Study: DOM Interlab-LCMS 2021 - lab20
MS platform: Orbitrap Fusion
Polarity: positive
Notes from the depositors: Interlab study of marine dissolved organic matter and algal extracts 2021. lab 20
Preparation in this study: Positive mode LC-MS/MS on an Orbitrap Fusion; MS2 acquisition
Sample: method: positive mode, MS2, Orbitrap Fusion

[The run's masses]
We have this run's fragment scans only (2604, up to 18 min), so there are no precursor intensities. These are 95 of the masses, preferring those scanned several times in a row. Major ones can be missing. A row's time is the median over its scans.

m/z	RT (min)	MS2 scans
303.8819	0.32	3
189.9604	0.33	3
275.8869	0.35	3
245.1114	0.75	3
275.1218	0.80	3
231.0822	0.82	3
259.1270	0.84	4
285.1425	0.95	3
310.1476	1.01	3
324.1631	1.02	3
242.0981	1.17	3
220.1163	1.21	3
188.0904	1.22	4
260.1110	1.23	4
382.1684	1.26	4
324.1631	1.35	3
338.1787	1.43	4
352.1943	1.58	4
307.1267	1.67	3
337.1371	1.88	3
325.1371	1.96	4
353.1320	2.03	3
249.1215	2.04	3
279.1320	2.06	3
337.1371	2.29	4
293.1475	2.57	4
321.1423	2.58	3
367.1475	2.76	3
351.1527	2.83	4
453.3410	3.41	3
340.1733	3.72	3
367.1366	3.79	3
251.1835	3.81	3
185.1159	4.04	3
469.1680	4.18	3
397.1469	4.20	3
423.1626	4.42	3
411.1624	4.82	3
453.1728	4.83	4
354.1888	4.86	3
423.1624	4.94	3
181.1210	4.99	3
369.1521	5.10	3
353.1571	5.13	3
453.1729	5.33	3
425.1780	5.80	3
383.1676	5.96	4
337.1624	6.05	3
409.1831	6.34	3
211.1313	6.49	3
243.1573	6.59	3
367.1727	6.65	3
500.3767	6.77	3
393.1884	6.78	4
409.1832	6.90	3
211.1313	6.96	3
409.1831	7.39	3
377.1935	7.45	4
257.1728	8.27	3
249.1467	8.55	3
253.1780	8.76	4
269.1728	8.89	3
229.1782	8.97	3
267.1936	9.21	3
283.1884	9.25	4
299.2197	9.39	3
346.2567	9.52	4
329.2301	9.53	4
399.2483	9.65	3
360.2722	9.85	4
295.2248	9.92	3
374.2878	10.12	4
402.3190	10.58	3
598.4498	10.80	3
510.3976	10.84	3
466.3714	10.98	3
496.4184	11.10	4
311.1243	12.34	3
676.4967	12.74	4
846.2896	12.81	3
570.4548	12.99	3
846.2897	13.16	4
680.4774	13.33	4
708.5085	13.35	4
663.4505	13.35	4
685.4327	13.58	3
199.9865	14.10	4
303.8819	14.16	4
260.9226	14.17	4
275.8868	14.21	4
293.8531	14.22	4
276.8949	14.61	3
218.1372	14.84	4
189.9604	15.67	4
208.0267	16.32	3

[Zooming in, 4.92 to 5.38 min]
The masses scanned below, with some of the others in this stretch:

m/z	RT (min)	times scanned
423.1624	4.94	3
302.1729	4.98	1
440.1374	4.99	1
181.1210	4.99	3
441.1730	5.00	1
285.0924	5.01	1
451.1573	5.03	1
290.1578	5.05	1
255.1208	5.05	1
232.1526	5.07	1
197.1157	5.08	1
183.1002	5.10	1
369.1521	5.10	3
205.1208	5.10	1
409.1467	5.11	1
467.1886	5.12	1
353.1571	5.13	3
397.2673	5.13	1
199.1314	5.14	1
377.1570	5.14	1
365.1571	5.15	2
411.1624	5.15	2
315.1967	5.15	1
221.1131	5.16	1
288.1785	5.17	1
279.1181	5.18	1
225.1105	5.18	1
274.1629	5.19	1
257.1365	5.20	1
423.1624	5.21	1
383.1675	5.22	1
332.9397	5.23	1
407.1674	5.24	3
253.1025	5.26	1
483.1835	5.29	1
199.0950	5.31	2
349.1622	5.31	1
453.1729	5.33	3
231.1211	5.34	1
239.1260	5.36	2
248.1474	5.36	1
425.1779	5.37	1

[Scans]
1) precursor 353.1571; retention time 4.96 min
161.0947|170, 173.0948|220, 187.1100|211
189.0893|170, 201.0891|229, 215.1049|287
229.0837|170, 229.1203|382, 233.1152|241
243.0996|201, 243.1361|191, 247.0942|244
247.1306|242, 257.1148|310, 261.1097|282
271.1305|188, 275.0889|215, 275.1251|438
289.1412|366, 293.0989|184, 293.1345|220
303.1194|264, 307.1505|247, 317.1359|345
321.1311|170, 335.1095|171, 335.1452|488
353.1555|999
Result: C18H25O7+; most likely C18H24O7 as [M+H]+. No structure assigned.
Annotated peaks:
- 161.0947 C11H13O+
- 173.0948 C12H13O+
- 187.1100 C13H15O+
- 189.0893 C12H13O2+
- 201.0891 C13H13O2+
- 215.1049 C14H15O2+
- 229.1203 C15H17O2+
- 233.1152 C14H17O3+
- 243.0996 C15H15O3+
- 243.1361 C16H19O2+
- 247.0942 C14H15O4+
- 247.1306 C15H19O3+
- 257.1148 C16H17O3+
- 261.1097 C15H17O4+
- 271.1305 C17H19O3+
- 275.0889 C15H15O5+
- 275.1251 C16H19O4+
- 289.1412 C17H21O4+
- 293.0989 C15H17O6+
- 303.1194 C17H19O5+
- 307.1505 C17H23O5+
- 317.1359 C18H21O5+
- 321.1311 C17H21O6+
- 335.1452 C18H23O6+
- 353.1555 C18H25O7+ (precursor)

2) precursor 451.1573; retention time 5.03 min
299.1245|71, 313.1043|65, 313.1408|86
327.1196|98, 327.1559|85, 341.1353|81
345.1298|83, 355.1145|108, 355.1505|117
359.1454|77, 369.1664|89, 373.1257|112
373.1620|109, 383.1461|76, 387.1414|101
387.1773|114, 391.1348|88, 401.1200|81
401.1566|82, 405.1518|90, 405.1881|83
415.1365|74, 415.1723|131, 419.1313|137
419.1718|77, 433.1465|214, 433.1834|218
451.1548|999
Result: C22H27O10+; most likely C22H26O10 as [M+H]+. No structure assigned.
Annotated peaks:
- 299.1245 C18H19O4+
- 313.1043 C18H17O5+
- 313.1408 C19H21O4+
- 327.1196 C19H19O5+
- 327.1559 C20H23O4+
- 341.1353 C20H21O5+
- 345.1298 C19H21O6+
- 355.1145 C20H19O6+
- 355.1505 C21H23O5+
- 359.1454 C20H23O6+
- 373.1257 C20H21O7+
- 373.1620 C21H25O6+
- 387.1414 C21H23O7+
- 391.1348 C20H23O8+
- 401.1200 C21H21O8+
- 405.1518 C21H25O8+
- 415.1365 C22H23O8+
- 419.1313 C21H23O9+
- 433.1465 C22H25O9+
- 451.1548 C22H27O10+ (precursor)

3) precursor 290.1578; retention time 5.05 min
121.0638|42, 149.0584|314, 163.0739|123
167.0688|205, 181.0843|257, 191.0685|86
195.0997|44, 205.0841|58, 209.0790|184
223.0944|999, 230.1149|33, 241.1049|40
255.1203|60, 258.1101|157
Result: C13H24NO6+; most likely C13H20O6 as [M+NH4]+. No structure assigned.
Annotated peaks:
- 121.0638 C8H9O+
- 149.0584 C9H9O2+
- 163.0739 C10H11O2+
- 181.0843 C10H13O3+
- 191.0685 C11H11O3+
- 195.0997 C11H15O3+
- 205.0841 C12H13O3+
- 209.0790 C11H13O4+
- 223.0944 C12H15O4+
- 255.1203 C13H19O5+

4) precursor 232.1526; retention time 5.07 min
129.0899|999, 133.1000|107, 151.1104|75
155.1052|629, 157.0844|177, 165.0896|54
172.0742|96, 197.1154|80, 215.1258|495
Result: The ion is C11H22NO4+.
Annotated peaks:
- 129.0899 C7H13O2+
- 133.1000 C10H13+
- 151.1104 C10H15O+
- 155.1052 C9H15O2+
- 157.0844 C8H13O3+
- 165.0896 C10H13O2+
- 197.1154 C11H17O3+
- 215.1258 C11H19O4+

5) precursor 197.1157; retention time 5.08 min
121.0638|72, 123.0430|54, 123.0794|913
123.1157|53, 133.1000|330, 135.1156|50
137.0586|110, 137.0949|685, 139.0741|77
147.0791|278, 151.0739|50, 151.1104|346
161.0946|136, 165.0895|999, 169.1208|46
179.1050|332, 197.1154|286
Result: The ion is C11H17O3+.
Annotated peaks:
- 121.0638 C8H9O+
- 123.0430 C7H7O2+
- 123.0794 C8H11O+
- 123.1157 C9H15+
- 133.1000 C10H13+
- 135.1156 C10H15+
- 137.0586 C8H9O2+
- 137.0949 C9H13O+
- 139.0741 C8H11O2+
- 147.0791 C10H11O+
- 151.0739 C9H11O2+
- 151.1104 C10H15O+
- 161.0946 C11H13O+
- 165.0895 C10H13O2+
- 169.1208 C10H17O2+
- 179.1050 C11H15O2+
- 197.1154 C11H17O3+ (precursor)

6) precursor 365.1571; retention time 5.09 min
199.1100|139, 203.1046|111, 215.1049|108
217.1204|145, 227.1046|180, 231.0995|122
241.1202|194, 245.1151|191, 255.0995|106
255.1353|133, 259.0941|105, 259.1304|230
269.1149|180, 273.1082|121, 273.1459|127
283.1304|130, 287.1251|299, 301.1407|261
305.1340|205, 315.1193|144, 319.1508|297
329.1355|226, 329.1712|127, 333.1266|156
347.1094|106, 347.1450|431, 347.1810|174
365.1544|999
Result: The ion is C19H25O7+.
Annotated peaks:
- 199.1100 C14H15O+
- 203.1046 C13H15O2+
- 215.1049 C14H15O2+
- 217.1204 C14H17O2+
- 227.1046 C15H15O2+
- 231.0995 C14H15O3+
- 241.1202 C16H17O2+
- 245.1151 C15H17O3+
- 255.0995 C16H15O3+
- 255.1353 C17H19O2+
- 259.0941 C15H15O4+
- 259.1304 C16H19O3+
- 269.1149 C17H17O3+
- 273.1459 C17H21O3+
- 283.1304 C18H19O3+
- 287.1251 C17H19O4+
- 301.1407 C18H21O4+
- 315.1193 C18H19O5+
- 319.1508 C18H23O5+
- 329.1355 C19H21O5+
- 347.1450 C19H23O6+
- 365.1544 C19H25O7+ (precursor)

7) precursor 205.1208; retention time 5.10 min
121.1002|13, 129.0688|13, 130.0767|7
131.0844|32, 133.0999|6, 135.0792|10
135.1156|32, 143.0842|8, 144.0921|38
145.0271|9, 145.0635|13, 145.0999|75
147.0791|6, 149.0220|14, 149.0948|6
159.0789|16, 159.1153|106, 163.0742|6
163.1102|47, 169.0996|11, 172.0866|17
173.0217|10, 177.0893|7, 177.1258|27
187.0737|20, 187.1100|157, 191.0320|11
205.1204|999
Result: The ion is C13H17O2+.
Annotated peaks:
- 121.1002 C9H13+
- 129.0688 C10H9+
- 131.0844 C10H11+
- 135.0792 C9H11O+
- 135.1156 C10H15+
- 143.0842 C11H11+
- 144.0921 C11H12+•
- 145.0635 C10H9O+
- 145.0999 C11H13+
- 147.0791 C10H11O+
- 159.0789 C11H11O+
- 159.1153 C12H15+
- 163.0742 C10H11O2+
- 163.1102 C11H15O+
- 169.0996 C13H13+
- 172.0866 C12H12O+•
- 177.0893 C11H13O2+
- 177.1258 C12H17O+
- 187.1100 C13H15O+
- 205.1204 C13H17O2+ (precursor)

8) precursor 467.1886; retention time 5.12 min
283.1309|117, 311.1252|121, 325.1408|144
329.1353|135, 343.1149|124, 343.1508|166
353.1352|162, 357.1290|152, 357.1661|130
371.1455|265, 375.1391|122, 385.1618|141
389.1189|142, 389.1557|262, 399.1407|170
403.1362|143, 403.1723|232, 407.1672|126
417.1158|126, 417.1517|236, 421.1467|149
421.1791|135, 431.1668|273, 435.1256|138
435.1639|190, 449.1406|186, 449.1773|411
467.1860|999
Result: C23H31O10+; most likely C23H30O10 as [M+H]+. No structure assigned.
Annotated peaks:
- 283.1309 C18H19O3+
- 325.1408 C20H21O4+
- 329.1353 C19H21O5+
- 343.1508 C20H23O5+
- 353.1352 C21H21O5+
- 357.1661 C21H25O5+
- 371.1455 C21H23O6+
- 385.1618 C22H25O6+
- 389.1189 C20H21O8+
- 389.1557 C21H25O7+
- 399.1407 C22H23O7+
- 403.1362 C21H23O8+
- 403.1723 C22H27O7+
- 407.1672 C21H27O8+
- 417.1517 C22H25O8+
- 421.1467 C21H25O9+
- 431.1668 C23H27O8+
- 449.1773 C23H29O9+
- 467.1860 C23H31O10+ (precursor)

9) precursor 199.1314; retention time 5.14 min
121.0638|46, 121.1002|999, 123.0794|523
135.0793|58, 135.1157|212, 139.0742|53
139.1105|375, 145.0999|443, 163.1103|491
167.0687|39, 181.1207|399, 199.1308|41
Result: The ion is C11H19O3+.
Annotated peaks:
- 121.0638 C8H9O+
- 121.1002 C9H13+
- 123.0794 C8H11O+
- 135.0793 C9H11O+
- 135.1157 C10H15+
- 139.0742 C8H11O2+
- 139.1105 C9H15O+
- 145.0999 C11H13+
- 163.1103 C11H15O+
- 181.1207 C11H17O2+
- 199.1308 C11H19O3+ (precursor)

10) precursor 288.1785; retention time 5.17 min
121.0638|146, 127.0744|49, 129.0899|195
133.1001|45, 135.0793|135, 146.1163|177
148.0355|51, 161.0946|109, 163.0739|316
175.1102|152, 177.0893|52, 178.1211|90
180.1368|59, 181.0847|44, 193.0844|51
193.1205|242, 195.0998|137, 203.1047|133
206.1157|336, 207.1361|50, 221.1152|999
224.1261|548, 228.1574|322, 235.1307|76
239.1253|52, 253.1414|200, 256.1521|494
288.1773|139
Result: The ion is C14H26NO5+.
Annotated peaks:
- 121.0638 C8H9O+
- 127.0744 C7H11O2+
- 129.0899 C7H13O2+
- 133.1001 C10H13+
- 135.0793 C9H11O+
- 146.1163 C7H16NO2+
- 161.0946 C11H13O+
- 175.1102 C12H15O+
- 177.0893 C11H13O2+
- 178.1211 C11H16NO+
- 180.1368 C11H18NO+
- 193.0844 C11H13O3+
- 193.1205 C12H17O2+
- 195.0998 C11H15O3+
- 203.1047 C13H15O2+
- 206.1157 C12H16NO2+
- 207.1361 C13H19O2+
- 221.1152 C13H17O3+
- 224.1261 C12H18NO3+
- 228.1574 C12H22NO3+
- 235.1307 C14H19O3+
- 239.1253 C13H19O4+
- 253.1414 C14H21O4+
- 256.1521 C13H22NO4+
- 288.1773 C14H26NO5+ (precursor)

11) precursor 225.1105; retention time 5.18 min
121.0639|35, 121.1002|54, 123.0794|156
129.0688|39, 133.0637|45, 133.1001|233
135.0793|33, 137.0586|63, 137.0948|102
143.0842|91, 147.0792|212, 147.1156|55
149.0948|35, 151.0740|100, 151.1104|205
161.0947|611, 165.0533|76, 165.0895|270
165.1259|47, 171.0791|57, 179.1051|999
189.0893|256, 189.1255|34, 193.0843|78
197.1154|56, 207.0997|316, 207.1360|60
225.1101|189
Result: The ion is C12H17O4+.
Annotated peaks:
- 121.1002 C9H13+
- 123.0794 C8H11O+
- 133.0637 C9H9O+
- 133.1001 C10H13+
- 137.0586 C8H9O2+
- 137.0948 C9H13O+
- 143.0842 C11H11+
- 147.0792 C10H11O+
- 147.1156 C11H15+
- 151.0740 C9H11O2+
- 151.1104 C10H15O+
- 161.0947 C11H13O+
- 165.0533 C9H9O3+
- 165.0895 C10H13O2+
- 171.0791 C12H11O+
- 179.1051 C11H15O2+
- 189.0893 C12H13O2+
- 193.0843 C11H13O3+
- 197.1154 C11H17O3+
- 207.0997 C12H15O3+
- 225.1101 C12H17O4+ (precursor)

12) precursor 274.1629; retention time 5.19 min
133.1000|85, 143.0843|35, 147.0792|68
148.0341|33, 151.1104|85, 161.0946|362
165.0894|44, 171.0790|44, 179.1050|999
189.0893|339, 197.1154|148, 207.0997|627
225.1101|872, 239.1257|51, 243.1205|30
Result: The ion is C13H24NO5+.
Annotated peaks:
- 133.1000 C10H13+
- 147.0792 C10H11O+
- 151.1104 C10H15O+
- 161.0946 C11H13O+
- 165.0894 C10H13O2+
- 171.0790 C12H11O+
- 179.1050 C11H15O2+
- 189.0893 C12H13O2+
- 197.1154 C11H17O3+
- 207.0997 C12H15O3+
- 225.1101 C12H17O4+
- 239.1257 C13H19O4+

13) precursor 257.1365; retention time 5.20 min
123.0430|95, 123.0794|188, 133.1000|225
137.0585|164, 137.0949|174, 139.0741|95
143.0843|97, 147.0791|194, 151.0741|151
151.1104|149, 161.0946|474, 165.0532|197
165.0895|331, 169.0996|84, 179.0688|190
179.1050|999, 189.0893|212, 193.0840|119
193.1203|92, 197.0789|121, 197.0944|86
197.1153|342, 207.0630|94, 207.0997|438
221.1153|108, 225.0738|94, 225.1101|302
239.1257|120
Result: C13H21O5+; most likely C13H20O5 as [M+H]+. No structure assigned.
Annotated peaks:
- 123.0430 C7H7O2+
- 123.0794 C8H11O+
- 133.1000 C10H13+
- 137.0585 C8H9O2+
- 137.0949 C9H13O+
- 139.0741 C8H11O2+
- 143.0843 C11H11+
- 147.0791 C10H11O+
- 151.0741 C9H11O2+
- 151.1104 C10H15O+
- 161.0946 C11H13O+
- 165.0895 C10H13O2+
- 179.0688 C10H11O3+
- 179.1050 C11H15O2+
- 189.0893 C12H13O2+
- 193.0840 C11H13O3+
- 193.1203 C12H17O2+
- 197.0789 C10H13O4+
- 197.1153 C11H17O3+
- 207.0997 C12H15O3+
- 221.1153 C13H17O3+
- 225.1101 C12H17O4+
- 239.1257 C13H19O4+

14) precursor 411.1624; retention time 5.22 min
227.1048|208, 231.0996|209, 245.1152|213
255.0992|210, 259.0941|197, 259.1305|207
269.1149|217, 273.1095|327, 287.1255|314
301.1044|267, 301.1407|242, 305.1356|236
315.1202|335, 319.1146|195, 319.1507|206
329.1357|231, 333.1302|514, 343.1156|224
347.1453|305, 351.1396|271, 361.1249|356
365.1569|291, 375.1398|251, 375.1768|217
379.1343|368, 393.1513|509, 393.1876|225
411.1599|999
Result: C20H27O9+; most likely C20H26O9 as [M+H]+. No structure assigned.
Annotated peaks:
- 227.1048 C15H15O2+
- 231.0996 C14H15O3+
- 245.1152 C15H17O3+
- 259.0941 C15H15O4+
- 259.1305 C16H19O3+
- 269.1149 C17H17O3+
- 273.1095 C16H17O4+
- 287.1255 C17H19O4+
- 301.1044 C17H17O5+
- 301.1407 C18H21O4+
- 305.1356 C17H21O5+
- 315.1202 C18H19O5+
- 319.1146 C17H19O6+
- 319.1507 C18H23O5+
- 329.1357 C19H21O5+
- 333.1302 C18H21O6+
- 343.1156 C19H19O6+
- 347.1453 C19H23O6+
- 361.1249 C19H21O7+
- 365.1569 C19H25O7+
- 375.1398 C20H23O7+
- 379.1343 C19H23O8+
- 393.1513 C20H25O8+
- 411.1599 C20H27O9+ (precursor)

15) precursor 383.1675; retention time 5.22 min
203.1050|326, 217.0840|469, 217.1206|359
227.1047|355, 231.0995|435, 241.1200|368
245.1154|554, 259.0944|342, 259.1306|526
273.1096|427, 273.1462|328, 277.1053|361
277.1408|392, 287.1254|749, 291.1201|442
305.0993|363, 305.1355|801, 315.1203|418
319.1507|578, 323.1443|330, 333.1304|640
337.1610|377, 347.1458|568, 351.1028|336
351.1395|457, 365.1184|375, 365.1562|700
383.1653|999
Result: C19H27O8+; most likely C19H26O8 as [M+H]+. No structure assigned.
Annotated peaks:
- 203.1050 C13H15O2+
- 217.0840 C13H13O3+
- 217.1206 C14H17O2+
- 231.0995 C14H15O3+
- 241.1200 C16H17O2+
- 245.1154 C15H17O3+
- 259.1306 C16H19O3+
- 273.1096 C16H17O4+
- 273.1462 C17H21O3+
- 277.1053 C15H17O5+
- 277.1408 C16H21O4+
- 287.1254 C17H19O4+
- 291.1201 C16H19O5+
- 305.0993 C16H17O6+
- 305.1355 C17H21O5+
- 315.1203 C18H19O5+
- 319.1507 C18H23O5+
- 333.1304 C18H21O6+
- 337.1610 C18H25O6+
- 347.1458 C19H23O6+
- 365.1562 C19H25O7+
- 383.1653 C19H27O8+ (precursor)

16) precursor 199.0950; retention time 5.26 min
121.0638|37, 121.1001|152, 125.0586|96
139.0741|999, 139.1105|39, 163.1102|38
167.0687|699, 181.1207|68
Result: C10H15O4+; most likely C10H14O4 as [M+H]+. No structure assigned.
Annotated peaks:
- 121.1001 C9H13+
- 125.0586 C7H9O2+
- 139.0741 C8H11O2+
- 167.0687 C9H11O3+

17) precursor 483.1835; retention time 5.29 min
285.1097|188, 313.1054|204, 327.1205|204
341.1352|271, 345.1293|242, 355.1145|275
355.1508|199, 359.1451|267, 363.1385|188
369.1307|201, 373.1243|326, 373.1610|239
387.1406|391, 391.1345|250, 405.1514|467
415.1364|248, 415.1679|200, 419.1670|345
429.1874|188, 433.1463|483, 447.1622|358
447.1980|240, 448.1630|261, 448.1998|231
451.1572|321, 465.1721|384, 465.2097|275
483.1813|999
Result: C23H31O11+; most likely C23H30O11 as [M+H]+. No structure assigned.
Annotated peaks:
- 285.1097 C17H17O4+
- 341.1352 C20H21O5+
- 345.1293 C19H21O6+
- 355.1145 C20H19O6+
- 355.1508 C21H23O5+
- 359.1451 C20H23O6+
- 369.1307 C21H21O6+
- 373.1243 C20H21O7+
- 373.1610 C21H25O6+
- 387.1406 C21H23O7+
- 391.1345 C20H23O8+
- 405.1514 C21H25O8+
- 415.1364 C22H23O8+
- 419.1670 C22H27O8+
- 433.1463 C22H25O9+
- 447.1622 C23H27O9+
- 451.1572 C22H27O10+
- 465.1721 C23H29O10+
- 483.1813 C23H31O11+ (precursor)

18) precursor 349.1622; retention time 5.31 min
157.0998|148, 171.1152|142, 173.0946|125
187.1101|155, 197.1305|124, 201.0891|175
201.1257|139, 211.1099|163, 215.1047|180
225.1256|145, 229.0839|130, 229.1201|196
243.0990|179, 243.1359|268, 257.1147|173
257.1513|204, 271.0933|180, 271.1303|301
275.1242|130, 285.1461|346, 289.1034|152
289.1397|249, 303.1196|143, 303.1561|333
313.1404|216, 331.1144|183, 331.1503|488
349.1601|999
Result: The ion is C19H25O6+.
Annotated peaks:
- 157.0998 C12H13+
- 171.1152 C13H15+
- 173.0946 C12H13O+
- 187.1101 C13H15O+
- 197.1305 C15H17+
- 201.0891 C13H13O2+
- 201.1257 C14H17O+
- 211.1099 C15H15O+
- 215.1047 C14H15O2+
- 225.1256 C16H17O+
- 229.0839 C14H13O3+
- 229.1201 C15H17O2+
- 243.0990 C15H15O3+
- 243.1359 C16H19O2+
- 257.1147 C16H17O3+
- 257.1513 C17H21O2+
- 271.0933 C16H15O4+
- 271.1303 C17H19O3+
- 285.1461 C18H21O3+
- 303.1196 C17H19O5+
- 303.1561 C18H23O4+
- 313.1404 C19H21O4+
- 331.1503 C19H23O5+
- 349.1601 C19H25O6+ (precursor)

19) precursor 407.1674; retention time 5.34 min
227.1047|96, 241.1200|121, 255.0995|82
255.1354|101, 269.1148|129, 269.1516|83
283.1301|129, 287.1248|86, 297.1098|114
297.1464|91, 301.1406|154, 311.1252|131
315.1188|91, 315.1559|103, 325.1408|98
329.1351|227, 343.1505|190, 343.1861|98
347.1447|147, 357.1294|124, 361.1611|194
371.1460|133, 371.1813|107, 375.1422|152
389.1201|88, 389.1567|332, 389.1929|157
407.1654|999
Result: Best ion formula, uncertain: C21H27O8+.
Annotated peaks:
- 227.1047 C15H15O2+
- 241.1200 C16H17O2+
- 255.0995 C16H15O3+
- 255.1354 C17H19O2+
- 269.1148 C17H17O3+
- 269.1516 C18H21O2+
- 283.1301 C18H19O3+
- 287.1248 C17H19O4+
- 297.1098 C18H17O4+
- 297.1464 C19H21O3+
- 301.1406 C18H21O4+
- 311.1252 C19H19O4+
- 315.1559 C19H23O4+
- 325.1408 C20H21O4+
- 329.1351 C19H21O5+
- 343.1505 C20H23O5+
- 357.1294 C20H21O6+
- 361.1611 C20H25O6+
- 371.1460 C21H23O6+
- 389.1567 C21H25O7+
- 407.1654 C21H27O8+ (precursor)

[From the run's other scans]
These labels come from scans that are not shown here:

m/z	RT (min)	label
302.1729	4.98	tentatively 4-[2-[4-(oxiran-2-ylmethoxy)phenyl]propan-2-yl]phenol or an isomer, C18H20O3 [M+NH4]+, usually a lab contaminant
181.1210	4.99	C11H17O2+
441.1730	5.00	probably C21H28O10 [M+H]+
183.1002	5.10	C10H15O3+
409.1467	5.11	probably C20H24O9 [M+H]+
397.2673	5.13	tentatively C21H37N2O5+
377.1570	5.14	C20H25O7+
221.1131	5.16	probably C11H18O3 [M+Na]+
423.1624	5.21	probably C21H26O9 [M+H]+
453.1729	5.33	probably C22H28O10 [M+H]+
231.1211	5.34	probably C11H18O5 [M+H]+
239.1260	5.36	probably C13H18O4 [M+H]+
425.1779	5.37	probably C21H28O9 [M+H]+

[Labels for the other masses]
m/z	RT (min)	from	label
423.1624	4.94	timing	probably [M+H-H2O]+ of the molecule that gives 441.1730 (C21H28O10)
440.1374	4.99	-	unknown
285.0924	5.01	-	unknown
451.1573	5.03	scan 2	probably C22H26O10 [M+H]+
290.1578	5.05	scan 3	probably C13H20O6 [M+NH4]+
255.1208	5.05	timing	probably [M+H-H2O]+ of the molecule that gives 290.1578 (C13H20O6)
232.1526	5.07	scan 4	C11H22NO4+
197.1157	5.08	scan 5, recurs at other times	C11H17O3+ (perhaps background, or a peak's tail)
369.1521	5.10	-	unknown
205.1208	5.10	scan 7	C13H17O2+
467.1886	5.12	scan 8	probably C23H30O10 [M+H]+
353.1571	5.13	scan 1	probably C18H24O7 [M+H]+
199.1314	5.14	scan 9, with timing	probably [M+H]+ of the molecule that gives 221.1131 (C11H18O3)
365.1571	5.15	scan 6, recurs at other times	C19H25O7+ (perhaps background, or a peak's tail)
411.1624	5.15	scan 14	probably C20H26O9 [M+H]+
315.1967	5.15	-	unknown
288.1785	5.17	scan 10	C14H26NO5+
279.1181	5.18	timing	probably [M+Na]+ of the molecule that gives 257.1365 (C13H20O5)
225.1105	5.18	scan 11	C12H17O4+
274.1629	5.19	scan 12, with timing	probably [M+NH4]+ of the molecule that gives 257.1365 (C13H20O5)
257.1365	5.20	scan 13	probably C13H20O5 [M+H]+
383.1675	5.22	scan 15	probably C19H26O8 [M+H]+
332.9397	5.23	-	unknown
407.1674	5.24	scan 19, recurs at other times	tentatively C21H27O8+ (perhaps background, or a peak's tail)
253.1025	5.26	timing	probably [M+Na]+ of the molecule that gives 231.1211 (C11H18O5)
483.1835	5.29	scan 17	probably C23H30O11 [M+H]+
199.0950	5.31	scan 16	probably C10H14O4 [M+H]+
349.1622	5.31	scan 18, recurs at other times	C19H25O6+ (perhaps background, or a peak's tail)
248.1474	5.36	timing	probably [M+NH4]+ of the molecule that gives 231.1211 (C11H18O5)

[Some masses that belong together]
- At 5.00 min, 2 masses probably come from one molecule, C21H28O10: 441.1730 [M+H]+ and 423.1624 [M+H-H2O]+.
- At 5.05 min, 2 masses probably come from one molecule, C13H20O6: 290.1578 [M+NH4]+ and 255.1208 [M+H-H2O]+.
- At 5.16 min, 2 masses probably come from one molecule, C11H18O3: 221.1131 [M+Na]+ and 199.1314 [M+H]+.
- At 5.20 min, 3 masses probably come from one molecule, C13H20O5: 257.1365 [M+H]+, 279.1181 [M+Na]+ and 274.1629 [M+NH4]+.
- At 5.34 min, 3 masses probably come from one molecule, C11H18O5: 231.1211 [M+H]+, 253.1025 [M+Na]+ and 248.1474 [M+NH4]+.